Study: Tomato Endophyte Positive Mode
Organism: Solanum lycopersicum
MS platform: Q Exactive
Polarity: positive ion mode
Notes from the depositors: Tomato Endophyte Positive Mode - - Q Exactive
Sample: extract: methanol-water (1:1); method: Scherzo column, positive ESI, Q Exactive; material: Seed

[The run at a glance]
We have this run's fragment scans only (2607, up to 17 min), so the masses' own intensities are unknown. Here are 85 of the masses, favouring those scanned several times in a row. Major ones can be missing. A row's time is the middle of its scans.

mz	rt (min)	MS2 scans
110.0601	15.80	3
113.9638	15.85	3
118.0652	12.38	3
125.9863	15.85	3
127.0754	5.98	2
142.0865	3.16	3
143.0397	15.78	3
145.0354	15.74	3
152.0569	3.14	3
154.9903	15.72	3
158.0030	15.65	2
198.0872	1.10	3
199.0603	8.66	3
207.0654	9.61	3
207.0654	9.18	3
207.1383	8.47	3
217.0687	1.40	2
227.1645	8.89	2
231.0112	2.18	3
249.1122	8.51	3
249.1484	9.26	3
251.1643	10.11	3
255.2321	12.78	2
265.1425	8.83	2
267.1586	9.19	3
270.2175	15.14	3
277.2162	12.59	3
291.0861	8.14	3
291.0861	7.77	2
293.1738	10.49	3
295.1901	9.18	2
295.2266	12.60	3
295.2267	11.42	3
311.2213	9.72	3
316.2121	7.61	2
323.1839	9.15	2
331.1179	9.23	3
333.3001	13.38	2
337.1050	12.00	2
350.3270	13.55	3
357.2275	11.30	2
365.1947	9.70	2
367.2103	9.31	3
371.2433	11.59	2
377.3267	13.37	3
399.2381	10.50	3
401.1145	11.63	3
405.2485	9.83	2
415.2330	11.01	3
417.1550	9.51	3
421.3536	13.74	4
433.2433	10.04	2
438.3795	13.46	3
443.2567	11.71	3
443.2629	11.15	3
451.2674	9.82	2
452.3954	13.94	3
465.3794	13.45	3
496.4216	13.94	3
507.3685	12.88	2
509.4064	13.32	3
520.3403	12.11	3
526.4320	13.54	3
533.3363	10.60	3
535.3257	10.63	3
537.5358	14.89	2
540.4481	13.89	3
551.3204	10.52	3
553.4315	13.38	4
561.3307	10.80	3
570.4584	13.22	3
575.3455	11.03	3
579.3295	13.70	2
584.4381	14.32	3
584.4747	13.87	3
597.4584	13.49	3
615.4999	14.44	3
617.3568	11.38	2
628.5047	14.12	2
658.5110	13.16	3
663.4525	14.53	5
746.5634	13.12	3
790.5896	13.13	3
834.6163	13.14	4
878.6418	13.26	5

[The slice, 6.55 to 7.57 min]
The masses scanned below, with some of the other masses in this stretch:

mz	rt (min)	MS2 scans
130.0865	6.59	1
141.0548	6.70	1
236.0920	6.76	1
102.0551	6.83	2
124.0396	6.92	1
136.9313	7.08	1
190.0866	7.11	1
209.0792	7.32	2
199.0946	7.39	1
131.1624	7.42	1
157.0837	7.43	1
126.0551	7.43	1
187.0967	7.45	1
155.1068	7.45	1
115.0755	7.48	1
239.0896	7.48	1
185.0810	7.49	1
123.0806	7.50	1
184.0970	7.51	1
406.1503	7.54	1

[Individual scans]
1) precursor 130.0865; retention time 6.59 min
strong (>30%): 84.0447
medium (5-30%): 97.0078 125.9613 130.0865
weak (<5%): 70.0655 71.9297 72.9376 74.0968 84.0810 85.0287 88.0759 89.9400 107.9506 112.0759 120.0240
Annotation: Ion formula C6H12NO2+; adduct and structure open. Estimated probability 1.00.
Annotated peaks: 84.0447: C4H6NO+ (C2H6O lost); 130.0865: precursor

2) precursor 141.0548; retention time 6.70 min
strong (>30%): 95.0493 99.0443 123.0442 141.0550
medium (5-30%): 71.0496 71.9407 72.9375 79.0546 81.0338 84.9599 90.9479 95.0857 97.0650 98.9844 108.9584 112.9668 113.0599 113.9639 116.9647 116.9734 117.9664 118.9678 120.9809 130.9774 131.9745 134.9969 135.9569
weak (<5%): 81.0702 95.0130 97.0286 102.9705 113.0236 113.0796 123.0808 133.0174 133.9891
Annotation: Ion formula C7H9O3+; adduct and structure open. Estimated probability 1.00.
Annotated peaks: 71.0496: C4H7O+ (C3H2O2 lost); 79.0546: C6H7+ (CH2O3 lost); 81.0338: C5H5O+ (C2H4O2 lost); 95.0493: C6H7O+ (CH2O2 lost); 97.0650: C6H9O+ (CO2 lost); 99.0443: C5H7O2+ (C2H2O lost); 113.0599: C6H9O2+ (CO lost); 123.0442: C7H7O2+ (H2O lost); 141.0550: precursor

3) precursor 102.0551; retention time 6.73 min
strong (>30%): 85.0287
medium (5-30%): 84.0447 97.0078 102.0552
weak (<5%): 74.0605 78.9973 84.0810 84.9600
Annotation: Ion formula C4H8NO2+; adduct and structure open. Estimated probability 1.00.
Annotated peaks: 84.0447: C4H6NO+ (H2O lost); 85.0287: C4H5O2+ (NH3 lost); 102.0552: precursor

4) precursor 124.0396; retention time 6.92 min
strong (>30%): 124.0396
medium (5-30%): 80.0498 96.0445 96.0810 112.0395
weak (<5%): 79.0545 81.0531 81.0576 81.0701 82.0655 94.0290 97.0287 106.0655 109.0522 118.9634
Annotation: C6H6NO2+; most likely C6H5NO2 as [M+H]+. No structure assigned. Estimated probability 0.76.
Annotated peaks: 80.0498: C5H6N+ (CO2 lost); 94.0290: C5H4NO+ (CH2O lost); 96.0445: C5H6NO+ (CO lost); 97.0287: C5H5O2+ (HCN lost); 124.0396: precursor

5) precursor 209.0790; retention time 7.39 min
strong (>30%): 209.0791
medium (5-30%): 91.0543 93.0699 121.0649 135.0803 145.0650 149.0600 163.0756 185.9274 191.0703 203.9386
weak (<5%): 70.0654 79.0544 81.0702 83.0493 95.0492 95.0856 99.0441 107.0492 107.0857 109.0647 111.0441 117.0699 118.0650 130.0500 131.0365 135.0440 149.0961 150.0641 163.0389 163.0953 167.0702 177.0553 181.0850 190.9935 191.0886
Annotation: Losses from the precursor: CO to 181.0850. Fragments with one fitting formula: 149.0961 C10H13O+, 130.0500 C5H8NO3+, 121.0649 C8H9O+, 118.0650 C8H8N+, 117.0699 C9H9+, 111.0441 C6H7O2+, 109.0647 C7H9O+, 107.0857 C8H11+, 107.0492 C7H7O+, 99.0441 C5H7O2+, 95.0856 C7H11+, 95.0492 C6H7O+, 93.0699 C7H9+, 91.0543 C7H7+, 83.0493 C5H7O+, 81.0702 C6H9+, 79.0544 C6H7+, 70.0654 C4H8N+. Formula: undetermined. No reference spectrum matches.

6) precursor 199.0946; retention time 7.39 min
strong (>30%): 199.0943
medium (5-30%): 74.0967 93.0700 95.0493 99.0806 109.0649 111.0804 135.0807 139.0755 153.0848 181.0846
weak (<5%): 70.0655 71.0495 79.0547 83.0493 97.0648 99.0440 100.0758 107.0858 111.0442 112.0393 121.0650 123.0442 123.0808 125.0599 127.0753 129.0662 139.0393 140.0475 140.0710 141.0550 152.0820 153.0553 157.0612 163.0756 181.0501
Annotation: Losses from the precursor: H2O to 181.0846. Fragments with one fitting formula: 157.0612 C6H9N2O3+, 153.0553 C8H9O3+, 152.0820 C7H10N3O+, 141.0550 C7H9O3+, 140.0710 C7H10NO2+, 139.0393 C7H7O3+, 129.0662 C5H9N2O2+, 127.0753 C7H11O2+, 125.0599 C7H9O2+, 123.0442 C7H7O2+, 111.0804 C7H11O+, 99.0806 C6H11O+, 99.0440 C5H7O2+, 97.0648 C6H9O+, 71.0495 C4H7O+, 70.0655 C4H8N+. Formula: undetermined. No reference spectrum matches.

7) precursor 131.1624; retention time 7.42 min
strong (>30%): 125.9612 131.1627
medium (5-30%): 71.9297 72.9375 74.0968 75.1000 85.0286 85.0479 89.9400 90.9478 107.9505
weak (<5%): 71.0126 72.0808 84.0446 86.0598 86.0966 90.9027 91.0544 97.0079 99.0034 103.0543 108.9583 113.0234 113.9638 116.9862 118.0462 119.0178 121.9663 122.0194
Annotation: Losses from the precursor: C4H8 to 75.1000. Formula: undetermined. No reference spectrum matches.

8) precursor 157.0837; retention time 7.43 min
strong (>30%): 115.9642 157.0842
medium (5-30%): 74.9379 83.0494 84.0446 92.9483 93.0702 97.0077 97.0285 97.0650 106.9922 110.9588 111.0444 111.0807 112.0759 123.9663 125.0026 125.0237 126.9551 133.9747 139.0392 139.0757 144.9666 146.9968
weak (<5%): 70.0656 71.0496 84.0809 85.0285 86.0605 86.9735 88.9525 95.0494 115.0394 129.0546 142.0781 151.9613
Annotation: Ion formula C6H14NaO3+; adduct and structure open. Another ion of the same compound would help confirm this. Some main peaks are unassigned, so the spectrum may be mixed.

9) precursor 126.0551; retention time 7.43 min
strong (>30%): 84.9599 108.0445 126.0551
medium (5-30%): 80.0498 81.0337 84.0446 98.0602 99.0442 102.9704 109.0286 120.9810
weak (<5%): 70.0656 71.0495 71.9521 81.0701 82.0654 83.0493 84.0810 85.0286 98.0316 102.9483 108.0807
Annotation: C6H8NO2+; most likely C6H7NO2 as [M+H]+. No structure assigned. Estimated probability 0.70.
Annotated peaks: 70.0656: C4H8N+ (C2O2 lost); 71.0495: C4H7O+ (C2HNO lost); 80.0498: C5H6N+ (CH2O2 lost); 81.0337: C5H5O+ (CH3NO lost); 84.0446: C4H6NO+ (C2H2O lost); 98.0602: C5H8NO+ (CO lost); 99.0442: C5H7O2+ (HCN lost); 108.0445: C6H6NO+ (H2O lost); 109.0286: C6H5O2+ (NH3 lost); 126.0551: precursor
Ranked candidates for C6H7NO2 [M+H]+: 4-Aminocatechol, Nc1ccc(O)c(O)c1: 0.19; aminohydroquinone, Nc1cc(O)ccc1O: 0.05; none of these: 0.76

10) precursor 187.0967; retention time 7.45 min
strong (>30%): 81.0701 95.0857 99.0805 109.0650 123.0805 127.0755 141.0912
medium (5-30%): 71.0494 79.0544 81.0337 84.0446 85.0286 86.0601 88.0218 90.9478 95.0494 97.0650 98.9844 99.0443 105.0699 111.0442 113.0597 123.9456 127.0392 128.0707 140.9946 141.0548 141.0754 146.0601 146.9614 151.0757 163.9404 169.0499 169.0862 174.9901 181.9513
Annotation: C9H15O4+; most likely C9H14O4 as [M+H]+. No structure assigned. Estimated probability 0.91.
Annotated peaks: 71.0494: C4H7O+; 79.0544: C6H7+; 81.0337: C5H5O+; 81.0701: C6H9+; 85.0286: C4H5O2+; 95.0494: C6H7O+ (C3H8O3 lost); 95.0857: C7H11+ (C2H4O4 lost); 97.0650: C6H9O+ (C3H6O3 lost); 99.0443: C5H7O2+ (C4H8O2 lost); 99.0805: C6H11O+ (C3H4O3 lost); 105.0699: C8H9+; 109.0650: C7H9O+ (C2H6O3 lost); 111.0442: C6H7O2+ (C3H8O2 lost); 113.0597: C6H9O2+ (C3H6O2 lost); 123.0805: C8H11O+ (CH2O2 + H2O lost); 127.0392: C6H7O3+ (C3H8O lost); 127.0755: C7H11O2+ (C2H4O2 lost); 141.0548: C7H9O3+ (C2H6O lost); 141.0912: C8H13O2+ (CH2O2 lost); 151.0757: C9H11O2+ (2 H2O lost); 169.0862: C9H13O3+ (H2O lost)

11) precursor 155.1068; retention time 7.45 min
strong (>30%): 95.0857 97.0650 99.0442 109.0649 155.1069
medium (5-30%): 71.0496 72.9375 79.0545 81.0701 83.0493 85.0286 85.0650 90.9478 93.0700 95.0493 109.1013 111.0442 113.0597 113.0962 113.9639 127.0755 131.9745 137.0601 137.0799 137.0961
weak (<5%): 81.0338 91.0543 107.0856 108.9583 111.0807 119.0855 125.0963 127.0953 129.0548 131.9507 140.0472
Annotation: Ion formula C9H15O2+; adduct and structure open. Estimated probability 1.00.
Annotated peaks: 71.0496: C4H7O+ (C5H8O lost); 79.0545: C6H7+ (C3H8O2 lost); 81.0701: C6H9+ (C3H6O2 lost); 83.0493: C5H7O+ (C4H8O lost); 85.0286: C4H5O2+ (C5H10 lost); 85.0650: C5H9O+ (C4H6O lost); 91.0543: C7H7+; 93.0700: C7H9+ (C2H6O2 lost); 95.0493: C6H7O+ (C3H8O lost); 95.0857: C7H11+ (C2H4O2 lost); 97.0650: C6H9O+ (C3H6O lost); 99.0442: C5H7O2+ (C4H8 lost); 109.0649: C7H9O+ (C2H6O lost); 109.1013: C8H13+ (CH2O2 lost); 111.0442: C6H7O2+ (C3H8 lost); 113.0597: C6H9O2+ (C3H6 lost); 113.0962: C7H13O+ (C2H2O lost); 127.0755: C7H11O2+ (C2H4 lost); 137.0961: C9H13O+ (H2O lost); 155.1069: precursor

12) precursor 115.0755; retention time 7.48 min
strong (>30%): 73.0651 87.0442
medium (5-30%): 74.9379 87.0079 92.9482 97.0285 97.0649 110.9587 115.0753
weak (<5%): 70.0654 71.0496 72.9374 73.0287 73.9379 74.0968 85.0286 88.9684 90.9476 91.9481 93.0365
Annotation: C6H11O2+; most likely C6H10O2 as [M+H]+. No structure assigned. Estimated probability 0.80.
Annotated peaks: 73.0651: C4H9O+ (C2H2O lost); 87.0442: C4H7O2+ (C2H4 lost); 97.0649: C6H9O+ (H2O lost); 115.0753: precursor
Ranked candidates for C6H10O2 [M+H]+: Ethyl crotonate, CC=CC(=O)OCC: 0.31; Ethyl methacrylate, C=C(C)C(=O)OCC: 0.03; none of these: 0.66

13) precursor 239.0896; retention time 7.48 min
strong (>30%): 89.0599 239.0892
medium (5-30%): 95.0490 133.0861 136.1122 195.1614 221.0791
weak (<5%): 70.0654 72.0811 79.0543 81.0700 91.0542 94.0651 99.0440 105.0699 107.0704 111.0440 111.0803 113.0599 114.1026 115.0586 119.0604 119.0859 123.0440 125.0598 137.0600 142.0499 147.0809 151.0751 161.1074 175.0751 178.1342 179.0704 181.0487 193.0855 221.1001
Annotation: Ion formula probably C10H16NaO5+. This spectrum alone may not be enough to confirm it. Estimated probability 0.58.
Annotated peaks: 79.0543: C6H7+; 81.0700: C6H9+; 89.0599: C4H9O2+; 91.0542: C7H7+; 95.0490: C6H7O+; 99.0440: C5H7O2+; 105.0699: C8H9+; 107.0704: C4H11O3+; 111.0440: C6H7O2+; 111.0803: C7H11O+; 113.0599: C6H9O2+; 119.0859: C9H11+; 123.0440: C7H7O2+; 125.0598: C7H9O2+; 133.0861: C6H13O3+; 137.0600: C8H9O2+; 147.0809: C10H11O+; 151.0751: C9H11O2+; 179.0704: C10H11O3+; 221.0791: C10H14NaO4+ (H2O lost); 239.0892: precursor

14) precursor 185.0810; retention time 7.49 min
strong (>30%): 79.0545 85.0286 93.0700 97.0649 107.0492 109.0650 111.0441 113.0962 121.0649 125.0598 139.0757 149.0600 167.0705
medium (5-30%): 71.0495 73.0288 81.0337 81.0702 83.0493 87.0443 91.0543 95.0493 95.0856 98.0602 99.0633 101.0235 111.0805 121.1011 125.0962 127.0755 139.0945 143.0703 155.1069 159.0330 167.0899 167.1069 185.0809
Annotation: Ion formula C9H13O4+; adduct and structure open. Estimated probability 1.00.
Annotated peaks: 71.0495: C4H7O+; 73.0288: C3H5O2+; 79.0545: C6H7+; 81.0337: C5H5O+; 81.0702: C6H9+; 83.0493: C5H7O+; 85.0286: C4H5O2+; 87.0443: C4H7O2+ (C5H6O2 lost); 91.0543: C7H7+ (C2H6O4 lost); 93.0700: C7H9+ (C2H4O4 lost); 95.0493: C6H7O+ (C3H6O3 lost); 95.0856: C7H11+ (C2H2O4 lost); 97.0649: C6H9O+ (C3H4O3 lost); 101.0235: C4H5O3+ (C5H8O lost); 107.0492: C7H7O+ (C2H6O3 lost); 109.0650: C7H9O+ (C2H4O3 lost); 111.0441: C6H7O2+ (C3H6O2 lost); 111.0805: C7H11O+ (C2H2O3 lost); 113.0962: C7H13O+ (C2O3 lost); 121.0649: C8H9O+ (CH2O2 + H2O lost); 125.0598: C7H9O2+ (C2H4O2 lost); 127.0755: C7H11O2+ (C2H2O2 lost); 139.0757: C8H11O2+ (CH2O2 lost); 143.0703: C7H11O3+ (C2H2O lost); 149.0600: C9H9O2+ (2 H2O lost); 167.0705: C9H11O3+ (H2O lost); 185.0809: precursor

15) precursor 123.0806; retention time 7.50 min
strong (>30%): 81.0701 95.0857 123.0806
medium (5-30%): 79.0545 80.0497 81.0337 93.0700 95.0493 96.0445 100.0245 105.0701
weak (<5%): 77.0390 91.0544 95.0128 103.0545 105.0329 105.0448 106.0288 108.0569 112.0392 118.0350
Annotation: Ion formula C8H11O+; adduct and structure open. Estimated probability 1.00.
Annotated peaks: 79.0545: C6H7+ (C2H4O lost); 81.0337: C5H5O+ (C3H6 lost); 81.0701: C6H9+ (C2H2O lost); 91.0544: C7H7+ (CH4O lost); 93.0700: C7H9+ (CH2O lost); 95.0493: C6H7O+ (C2H4 lost); 95.0857: C7H11+ (CO lost); 105.0701: C8H9+ (H2O lost); 123.0806: precursor

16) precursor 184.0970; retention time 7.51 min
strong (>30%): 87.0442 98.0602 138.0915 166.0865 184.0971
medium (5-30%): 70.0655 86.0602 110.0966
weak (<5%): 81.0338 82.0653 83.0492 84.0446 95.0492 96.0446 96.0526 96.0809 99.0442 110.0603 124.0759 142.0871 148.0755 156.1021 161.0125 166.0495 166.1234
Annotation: Ion formula C9H14NO3+; adduct and structure open. Estimated probability 1.00.
Annotated peaks: 70.0655: C4H8N+; 86.0602: C4H8NO+ (C5H6O2 lost); 87.0442: C4H7O2+ (C5H7NO lost); 98.0602: C5H8NO+ (C4H6O2 lost); 110.0603: C6H8NO+ (C3H6O2 lost); 110.0966: C7H12N+ (C2H2O3 lost); 124.0759: C7H10NO+ (C2H4O2 lost); 138.0915: C8H12NO+ (CH2O2 lost); 156.1021: C8H14NO2+ (CO lost); 166.0865: C9H12NO2+ (H2O lost); 184.0971: precursor
Ranked candidates: 4-(4-oxopentanoylamino)butanoic acid, CC(=O)CCC(=O)NCCCC(=O)O as [M+H-H2O]+: 0.31; 4-(pent-4-ynoylamino)butanoic acid, C#CCCC(=O)NCCCC(=O)O as [M+H]+: 0.06; none of these: 0.63

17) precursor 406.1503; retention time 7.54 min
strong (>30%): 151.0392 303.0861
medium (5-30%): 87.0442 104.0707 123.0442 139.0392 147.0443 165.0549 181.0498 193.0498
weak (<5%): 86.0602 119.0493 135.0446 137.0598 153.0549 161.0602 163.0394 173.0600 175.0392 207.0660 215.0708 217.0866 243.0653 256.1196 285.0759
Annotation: C20H24NO8+; most likely C20H23NO8 as [M+H]+. No structure assigned. Estimated probability 0.95. Class: Flavonoids.
Annotated peaks: 87.0442: C4H7O2+; 104.0707: C4H10NO2+; 123.0442: C7H7O2+; 139.0392: C7H7O3+; 147.0443: C9H7O2+; 151.0392: C8H7O3+; 163.0394: C9H7O3+; 165.0549: C9H9O3+; 181.0498: C9H9O4+; 193.0498: C10H9O4+; 285.0759: C16H13O5+; 303.0861: C16H15O6+
Ranked candidates for C20H23NO8 [M+H]+: O=C(O)CCCNCc1c(O)cc(O)c2c1OC(c1ccc(O)c(O)c1)C(O)C2 (in silico): 0.20; none of these: 0.80

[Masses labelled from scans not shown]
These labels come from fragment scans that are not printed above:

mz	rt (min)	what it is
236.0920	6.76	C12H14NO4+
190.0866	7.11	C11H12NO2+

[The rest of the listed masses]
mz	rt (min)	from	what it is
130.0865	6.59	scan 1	C6H12NO2+
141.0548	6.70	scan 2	C7H9O3+
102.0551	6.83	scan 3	C4H8NO2+
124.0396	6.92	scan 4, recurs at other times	probably C6H5NO2 [M+H]+ (perhaps background, or a peak's tail)
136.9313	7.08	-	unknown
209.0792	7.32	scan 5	unknown
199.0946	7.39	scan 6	unknown
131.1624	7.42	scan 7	unknown
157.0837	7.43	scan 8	probably C6H14NaO3+ (the spectrum may be mixed)
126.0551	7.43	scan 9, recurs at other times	probably C6H7NO2 [M+H]+ (perhaps background, or a peak's tail)
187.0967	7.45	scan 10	probably C9H14O4 [M+H]+
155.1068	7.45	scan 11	C9H15O2+
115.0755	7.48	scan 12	probably C6H10O2 [M+H]+
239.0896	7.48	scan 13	tentatively C10H16NaO5+
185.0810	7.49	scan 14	C9H13O4+
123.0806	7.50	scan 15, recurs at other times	C8H11O+ (perhaps background, or a peak's tail)
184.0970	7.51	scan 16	C9H14NO3+
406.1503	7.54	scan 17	probably C20H23NO8 [M+H]+